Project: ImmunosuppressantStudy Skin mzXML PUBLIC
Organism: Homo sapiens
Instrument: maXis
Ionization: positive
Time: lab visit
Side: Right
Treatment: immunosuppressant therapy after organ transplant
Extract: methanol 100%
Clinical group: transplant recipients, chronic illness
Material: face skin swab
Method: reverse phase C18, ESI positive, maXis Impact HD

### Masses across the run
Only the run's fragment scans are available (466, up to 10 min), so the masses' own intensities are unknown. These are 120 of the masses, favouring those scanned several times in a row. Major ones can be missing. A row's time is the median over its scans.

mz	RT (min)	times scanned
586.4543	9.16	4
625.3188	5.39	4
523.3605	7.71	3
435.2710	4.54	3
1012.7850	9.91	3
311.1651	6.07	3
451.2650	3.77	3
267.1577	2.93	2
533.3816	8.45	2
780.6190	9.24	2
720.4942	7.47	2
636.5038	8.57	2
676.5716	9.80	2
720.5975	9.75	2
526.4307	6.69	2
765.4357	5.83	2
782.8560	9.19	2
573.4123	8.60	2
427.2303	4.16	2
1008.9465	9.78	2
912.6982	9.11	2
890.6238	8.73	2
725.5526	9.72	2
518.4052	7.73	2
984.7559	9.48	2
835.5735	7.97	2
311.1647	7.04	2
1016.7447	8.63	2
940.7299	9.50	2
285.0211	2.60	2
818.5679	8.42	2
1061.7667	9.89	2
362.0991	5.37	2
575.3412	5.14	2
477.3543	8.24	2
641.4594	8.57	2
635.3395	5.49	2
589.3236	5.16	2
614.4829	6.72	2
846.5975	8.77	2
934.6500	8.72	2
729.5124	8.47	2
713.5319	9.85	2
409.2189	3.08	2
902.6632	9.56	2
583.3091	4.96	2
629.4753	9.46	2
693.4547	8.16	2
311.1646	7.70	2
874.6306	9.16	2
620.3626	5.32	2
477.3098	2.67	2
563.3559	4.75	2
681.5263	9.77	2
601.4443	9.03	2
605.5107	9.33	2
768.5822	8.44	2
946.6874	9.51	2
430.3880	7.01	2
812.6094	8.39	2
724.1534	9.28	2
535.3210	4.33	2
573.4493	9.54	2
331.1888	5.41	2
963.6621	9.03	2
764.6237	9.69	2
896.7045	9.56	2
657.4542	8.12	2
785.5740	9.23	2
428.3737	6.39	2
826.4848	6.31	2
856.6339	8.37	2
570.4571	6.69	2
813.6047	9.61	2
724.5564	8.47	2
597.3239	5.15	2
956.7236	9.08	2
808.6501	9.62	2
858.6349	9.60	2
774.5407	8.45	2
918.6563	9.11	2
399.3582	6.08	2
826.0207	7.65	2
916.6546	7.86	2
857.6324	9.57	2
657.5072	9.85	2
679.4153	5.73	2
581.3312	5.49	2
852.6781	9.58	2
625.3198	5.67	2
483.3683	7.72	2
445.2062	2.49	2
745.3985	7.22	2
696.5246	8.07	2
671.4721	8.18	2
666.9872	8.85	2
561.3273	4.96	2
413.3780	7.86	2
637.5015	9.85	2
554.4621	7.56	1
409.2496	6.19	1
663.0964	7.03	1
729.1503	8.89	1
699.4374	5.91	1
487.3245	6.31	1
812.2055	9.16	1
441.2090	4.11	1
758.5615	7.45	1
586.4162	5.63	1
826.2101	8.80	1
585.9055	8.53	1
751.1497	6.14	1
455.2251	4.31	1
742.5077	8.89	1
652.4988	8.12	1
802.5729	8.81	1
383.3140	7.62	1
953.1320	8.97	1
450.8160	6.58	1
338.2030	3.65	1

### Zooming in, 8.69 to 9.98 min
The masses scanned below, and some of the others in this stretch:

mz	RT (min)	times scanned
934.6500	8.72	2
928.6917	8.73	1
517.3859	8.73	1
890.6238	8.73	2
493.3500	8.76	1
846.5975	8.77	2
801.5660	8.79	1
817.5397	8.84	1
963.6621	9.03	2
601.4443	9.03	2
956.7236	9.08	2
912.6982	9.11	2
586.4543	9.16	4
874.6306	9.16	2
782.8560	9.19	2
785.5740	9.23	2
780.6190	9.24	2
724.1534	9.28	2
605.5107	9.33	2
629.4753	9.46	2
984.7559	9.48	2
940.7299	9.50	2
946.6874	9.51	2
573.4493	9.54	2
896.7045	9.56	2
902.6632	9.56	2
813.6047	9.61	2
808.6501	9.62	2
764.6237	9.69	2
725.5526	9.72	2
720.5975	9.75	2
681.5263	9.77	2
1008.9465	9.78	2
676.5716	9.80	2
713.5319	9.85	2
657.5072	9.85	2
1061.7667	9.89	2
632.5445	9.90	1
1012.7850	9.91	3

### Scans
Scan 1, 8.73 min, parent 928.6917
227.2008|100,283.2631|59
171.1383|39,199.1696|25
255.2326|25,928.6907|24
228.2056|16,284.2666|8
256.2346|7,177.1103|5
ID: C48H98NO15+; most likely C48H94O15 as [M+NH4]+. No structure assigned. Estimated probability 0.89. Likely class: Glycerolipids. A better scan would help confirm this.
Peak formulas, by exact mass:
  171.1383 C10H19O2+
  199.1696 C12H23O2+
  227.2008 C14H27O2+
  255.2326 C16H31O2+
  283.2631 C18H35O2+
  928.6907 C48H98NO15+ precursor
Candidates for C48H94O15 [M+NH4]+, with the chance of each:
  CCCCCCCCCCCC(=O)OCCOCCOCCOCCOCCOCCOCCOCCOCCOCCOCCOCCOC(=O)CCCCCCCCCCC 43%
  CCCCCCCCCCCCCC(=O)OCCOCCOCCOCCOCCOCCOCCOCCOCCOCCOCCOCCOC(=O)CCCCCCCCC (in silico) 4%
  other 53%

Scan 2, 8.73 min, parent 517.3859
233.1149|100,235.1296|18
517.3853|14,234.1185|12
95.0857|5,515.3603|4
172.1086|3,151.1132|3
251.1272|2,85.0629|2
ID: C30H54NaO5+; most likely C30H54O5 as [M+Na]+. No structure assigned. Estimated probability 0.85.
Peak formulas, by exact mass:
  95.0857 C7H11+
  233.1149 C12H18NaO3+
  235.1296 C12H20NaO3+
  517.3853 C30H54NaO5+ precursor

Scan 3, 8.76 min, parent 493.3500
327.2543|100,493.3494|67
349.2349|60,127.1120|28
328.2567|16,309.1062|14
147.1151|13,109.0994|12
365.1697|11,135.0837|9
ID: Ion formula probably C27H50NaO6+.
Peak formulas, by exact mass:
  127.1120 C8H15O+
  327.2543 C19H35O4+ (loss of C8H15NaO2)
  349.2349 C19H34NaO4+ (loss of C8H16O2)
  493.3494 C27H50NaO6+ precursor

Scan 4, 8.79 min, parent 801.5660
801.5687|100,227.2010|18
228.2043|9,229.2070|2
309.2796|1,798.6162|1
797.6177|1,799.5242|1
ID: Tentatively CCCCCCCCCCCC(=O)OCCOCCOCCOCCOCCOCCOCCOCCOCCOC(=O)CCCCCCCCCCC or a related isomer (C42H82O12, [M+Na]+). Estimated probability 0.67. Likely class: Glycerolipids.
Peak formulas, by exact mass:
  227.2010 C14H27O2+
  309.2796 C20H37O2+
  801.5687 C42H82NaO12+ precursor

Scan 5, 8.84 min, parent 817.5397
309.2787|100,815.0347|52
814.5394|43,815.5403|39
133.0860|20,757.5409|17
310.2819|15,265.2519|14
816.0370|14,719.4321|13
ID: Comes out with scan 4, and together they fit one molecule, C42H82O12, as [M+Na]+ there and [M+K]+ here. From this scan alone: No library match. No confident formula.

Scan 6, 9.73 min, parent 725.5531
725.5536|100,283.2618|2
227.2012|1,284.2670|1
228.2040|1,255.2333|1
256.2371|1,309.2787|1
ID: Tentatively CCCCCCCCCCCCCCCC(=O)OCCOCCOCCOCCOCCOCCOC(=O)CCCCCCCCCCC or a related isomer (C40H78O9, [M+Na]+). Estimated probability 0.56.
Peak formulas, by exact mass:
  227.2012 C14H27O2+
  255.2333 C16H31O2+
  283.2618 C18H35O2+
  309.2787 C20H37O2+
  725.5536 C40H78NaO9+ precursor

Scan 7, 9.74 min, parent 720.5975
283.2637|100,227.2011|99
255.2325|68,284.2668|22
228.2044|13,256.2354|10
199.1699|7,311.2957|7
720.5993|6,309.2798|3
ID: Elutes with scan 6, and together they fit one molecule, C40H78O9, as [M+Na]+ there and [M+NH4]+ here. [M+NH4]+ of C40H78O9; probably CCCCCCCCCCCCCCCC(=O)OCCOCCOCCOCCOCCOCCOC(=O)CCCCCCCCCCC or a near isomer. Estimated probability 0.77.
Peak formulas, by exact mass:
  199.1699 C12H23O2+
  227.2011 C14H27O2+
  255.2325 C16H31O2+
  283.2637 C18H35O2+
  311.2957 C20H39O2+
  720.5993 C40H82NO9+ precursor

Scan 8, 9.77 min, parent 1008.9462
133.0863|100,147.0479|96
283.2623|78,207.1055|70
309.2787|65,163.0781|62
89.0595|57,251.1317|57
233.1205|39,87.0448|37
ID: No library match. No confident formula. By mass alone: 133.0863 C6H13O3+, 89.0595 C4H9O2+, 87.0448 C4H7O2+. Often a marker: 133.0863 (polyethylene glycol unit), 89.0595 (polyethylene glycol unit); isomers are possible.

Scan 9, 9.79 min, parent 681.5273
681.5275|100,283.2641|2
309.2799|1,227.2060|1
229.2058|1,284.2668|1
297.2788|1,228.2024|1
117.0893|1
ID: Tentatively CCCCCCCCCCCCCCCC(=O)OCCOCCOCCOCCOCCOC(=O)CCCCCCCCCCC or a related isomer (C38H74O8, [M+Na]+). Another ion of the same compound would help confirm this. Estimated probability 0.66.
Peak formulas, by exact mass:
  283.2641 C18H35O2+
  297.2788 C19H37O2+
  309.2799 C20H37O2+
  681.5275 C38H74NaO8+ precursor

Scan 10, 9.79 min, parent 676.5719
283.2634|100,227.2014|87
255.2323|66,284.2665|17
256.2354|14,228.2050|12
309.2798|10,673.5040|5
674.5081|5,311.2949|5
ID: Comes out with scan 9, and together they fit one molecule, C38H74O8, as [M+Na]+ there and [M+NH4]+ here. [M+NH4]+ of C38H74O8; probably CCCCCCCCCCCCCCCC(=O)OCCOCCOCCOCCOCCOC(=O)CCCCCCCCCCC or a near isomer. Estimated probability 0.71.
Peak formulas, by exact mass:
  227.2014 C14H27O2+
  255.2323 C16H31O2+
  283.2634 C18H35O2+
  309.2798 C20H37O2+
  311.2949 C20H39O2+

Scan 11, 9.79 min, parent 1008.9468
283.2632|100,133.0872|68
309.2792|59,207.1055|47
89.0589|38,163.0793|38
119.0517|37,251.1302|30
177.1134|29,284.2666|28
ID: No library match. No confident formula. By mass alone: 89.0589 C4H9O2+. Often a marker: 89.0589 (polyethylene glycol unit); isomers are possible.

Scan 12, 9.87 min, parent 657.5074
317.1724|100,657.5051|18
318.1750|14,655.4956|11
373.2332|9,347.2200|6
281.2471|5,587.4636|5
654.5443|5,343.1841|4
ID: Ion formula probably C36H74KO7+. Another ion of the same compound would help confirm this. Estimated probability 0.60.
Peak formulas, by exact mass:
  281.2471 C18H33O2+
  317.1724 C14H30KO5+
  373.2332 C18H38KO5+
  657.5051 C36H74KO7+ precursor

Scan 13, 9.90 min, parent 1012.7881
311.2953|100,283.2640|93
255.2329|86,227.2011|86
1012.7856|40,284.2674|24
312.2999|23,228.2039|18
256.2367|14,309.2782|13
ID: [M+NH4]+ of C54H106O15; probably CCCCCCCCCCCCCCCCCC(=O)OCCOCCOCCOCCOCCOCCOCCOCCOCCOCCOCCOCCOC(=O)CCCCCCCCCCC or a near isomer. Estimated probability 0.74. Likely class: Glycerolipids.
Peak formulas, by exact mass:
  227.2011 C14H27O2+
  255.2329 C16H31O2+
  283.2640 C18H35O2+
  309.2782 C20H37O2+
  311.2953 C20H39O2+
  1012.7856 C54H110NO15+ precursor

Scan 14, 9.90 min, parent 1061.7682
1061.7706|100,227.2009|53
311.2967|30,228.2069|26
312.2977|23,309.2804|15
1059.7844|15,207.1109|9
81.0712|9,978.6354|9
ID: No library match. No confident formula.

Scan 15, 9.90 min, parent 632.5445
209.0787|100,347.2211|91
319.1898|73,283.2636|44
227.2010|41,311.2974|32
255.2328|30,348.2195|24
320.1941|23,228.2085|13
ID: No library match. No confident formula.

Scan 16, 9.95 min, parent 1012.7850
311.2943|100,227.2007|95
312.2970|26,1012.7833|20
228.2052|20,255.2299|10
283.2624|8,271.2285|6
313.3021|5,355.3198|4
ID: [M+NH4]+ of C54H106O15; probably CCCCCCCCCCCCCCCCCC(=O)OCCOCCOCCOCCOCCOCCOCCOCCOCCOCCOCCOCCOC(=O)CCCCCCCCCCC or a near isomer. Estimated probability 0.72. Likely class: Glycerolipids.
Peak formulas, by exact mass:
  227.2007 C14H27O2+
  271.2285 C16H31O3+
  283.2624 C18H35O2+
  311.2943 C20H39O2+
  355.3198 C22H43O3+
  1012.7833 C54H110NO15+ precursor

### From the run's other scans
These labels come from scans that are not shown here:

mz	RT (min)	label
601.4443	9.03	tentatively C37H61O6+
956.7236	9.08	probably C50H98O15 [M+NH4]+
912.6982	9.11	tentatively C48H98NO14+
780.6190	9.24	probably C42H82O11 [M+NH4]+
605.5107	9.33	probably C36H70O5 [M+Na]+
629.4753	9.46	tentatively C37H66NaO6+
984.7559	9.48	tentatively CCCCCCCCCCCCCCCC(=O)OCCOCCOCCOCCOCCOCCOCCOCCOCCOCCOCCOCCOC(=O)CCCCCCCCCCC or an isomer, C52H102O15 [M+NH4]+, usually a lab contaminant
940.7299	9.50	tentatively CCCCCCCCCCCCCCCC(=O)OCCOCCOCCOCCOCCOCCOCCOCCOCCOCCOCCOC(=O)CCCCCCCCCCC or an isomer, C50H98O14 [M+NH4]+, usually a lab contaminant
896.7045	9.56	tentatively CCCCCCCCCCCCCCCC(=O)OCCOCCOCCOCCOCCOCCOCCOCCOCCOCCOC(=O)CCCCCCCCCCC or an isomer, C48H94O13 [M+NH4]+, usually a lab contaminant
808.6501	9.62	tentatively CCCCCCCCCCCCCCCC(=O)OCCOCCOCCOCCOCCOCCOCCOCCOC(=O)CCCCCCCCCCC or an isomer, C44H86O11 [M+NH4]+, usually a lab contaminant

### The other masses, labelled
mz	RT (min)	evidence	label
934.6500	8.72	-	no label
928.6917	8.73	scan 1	probably C48H94O15 [M+NH4]+
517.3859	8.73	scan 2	probably C30H54O5 [M+Na]+
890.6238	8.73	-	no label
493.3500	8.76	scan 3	tentatively C27H50NaO6+
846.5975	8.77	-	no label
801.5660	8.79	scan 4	tentatively CCCCCCCCCCCC(=O)OCCOCCOCCOCCOCCOCCOCCOCCOCCOC(=O)CCCCCCCCCCC or an isomer, C42H82O12 [M+Na]+, usually a lab contaminant
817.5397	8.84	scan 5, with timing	probably [M+K]+ of the molecule that gives 801.5660 (C42H82O12), usually a lab contaminant
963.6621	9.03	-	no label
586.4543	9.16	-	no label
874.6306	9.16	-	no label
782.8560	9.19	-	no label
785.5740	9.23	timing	probably [M+Na]+ of the molecule that gives 780.6190 (C42H82O11)
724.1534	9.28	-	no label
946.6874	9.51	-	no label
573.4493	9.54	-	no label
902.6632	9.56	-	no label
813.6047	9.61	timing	probably [M+Na]+ of the molecule that gives 808.6501 (C44H86O11), usually a lab contaminant
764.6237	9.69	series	probably an ethoxylated polymer, in a series with steps of C2H4O
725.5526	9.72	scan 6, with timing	probably [M+Na]+ of the molecule that gives 720.5975 (C40H78O9), usually a lab contaminant
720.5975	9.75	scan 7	likely CCCCCCCCCCCCCCCC(=O)OCCOCCOCCOCCOCCOCCOC(=O)CCCCCCCCCCC or an isomer, C40H78O9 [M+NH4]+, usually a lab contaminant
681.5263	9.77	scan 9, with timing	probably [M+Na]+ of the molecule that gives 676.5716 (C38H74O8), usually a lab contaminant
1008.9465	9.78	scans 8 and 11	no label
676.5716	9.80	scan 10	likely CCCCCCCCCCCCCCCC(=O)OCCOCCOCCOCCOCCOC(=O)CCCCCCCCCCC or an isomer, C38H74O8 [M+NH4]+, usually a lab contaminant
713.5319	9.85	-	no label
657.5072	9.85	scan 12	tentatively C36H74KO7+
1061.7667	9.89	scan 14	no label
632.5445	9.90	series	probably an ethoxylated polymer, in a series with steps of C2H4O
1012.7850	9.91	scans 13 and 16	likely CCCCCCCCCCCCCCCCCC(=O)OCCOCCOCCOCCOCCOCCOCCOCCOCCOCCOCCOCCOC(=O)CCCCCCCCCCC or an isomer, C54H106O15 [M+NH4]+, usually a lab contaminant

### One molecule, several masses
- At 8.79 min, 2 masses probably come from one molecule, tentatively CCCCCCCCCCCC(=O)OCCOCCOCCOCCOCCOCCOCCOCCOCCOC(=O)CCCCCCCCCCC or an isomer (C42H82O12), usually a lab contaminant: 801.5660 [M+Na]+ and 817.5397 [M+K]+.
- At 9.24 min, 2 masses probably come from one molecule, C42H82O11: 780.6190 [M+NH4]+ and 785.5740 [M+Na]+.
- At 9.62 min, 2 masses probably come from one molecule, tentatively CCCCCCCCCCCCCCCC(=O)OCCOCCOCCOCCOCCOCCOCCOCCOC(=O)CCCCCCCCCCC or an isomer (C44H86O11), usually a lab contaminant: 808.6501 [M+NH4]+ and 813.6047 [M+Na]+.
- At 9.75 min, 2 masses probably come from one molecule, likely CCCCCCCCCCCCCCCC(=O)OCCOCCOCCOCCOCCOCCOC(=O)CCCCCCCCCCC or an isomer (C40H78O9), usually a lab contaminant: 720.5975 [M+NH4]+ and 725.5526 [M+Na]+.
- At 9.80 min, 2 masses probably come from one molecule, likely CCCCCCCCCCCCCCCC(=O)OCCOCCOCCOCCOCCOC(=O)CCCCCCCCCCC or an isomer (C38H74O8), usually a lab contaminant: 676.5716 [M+NH4]+ and 681.5263 [M+Na]+.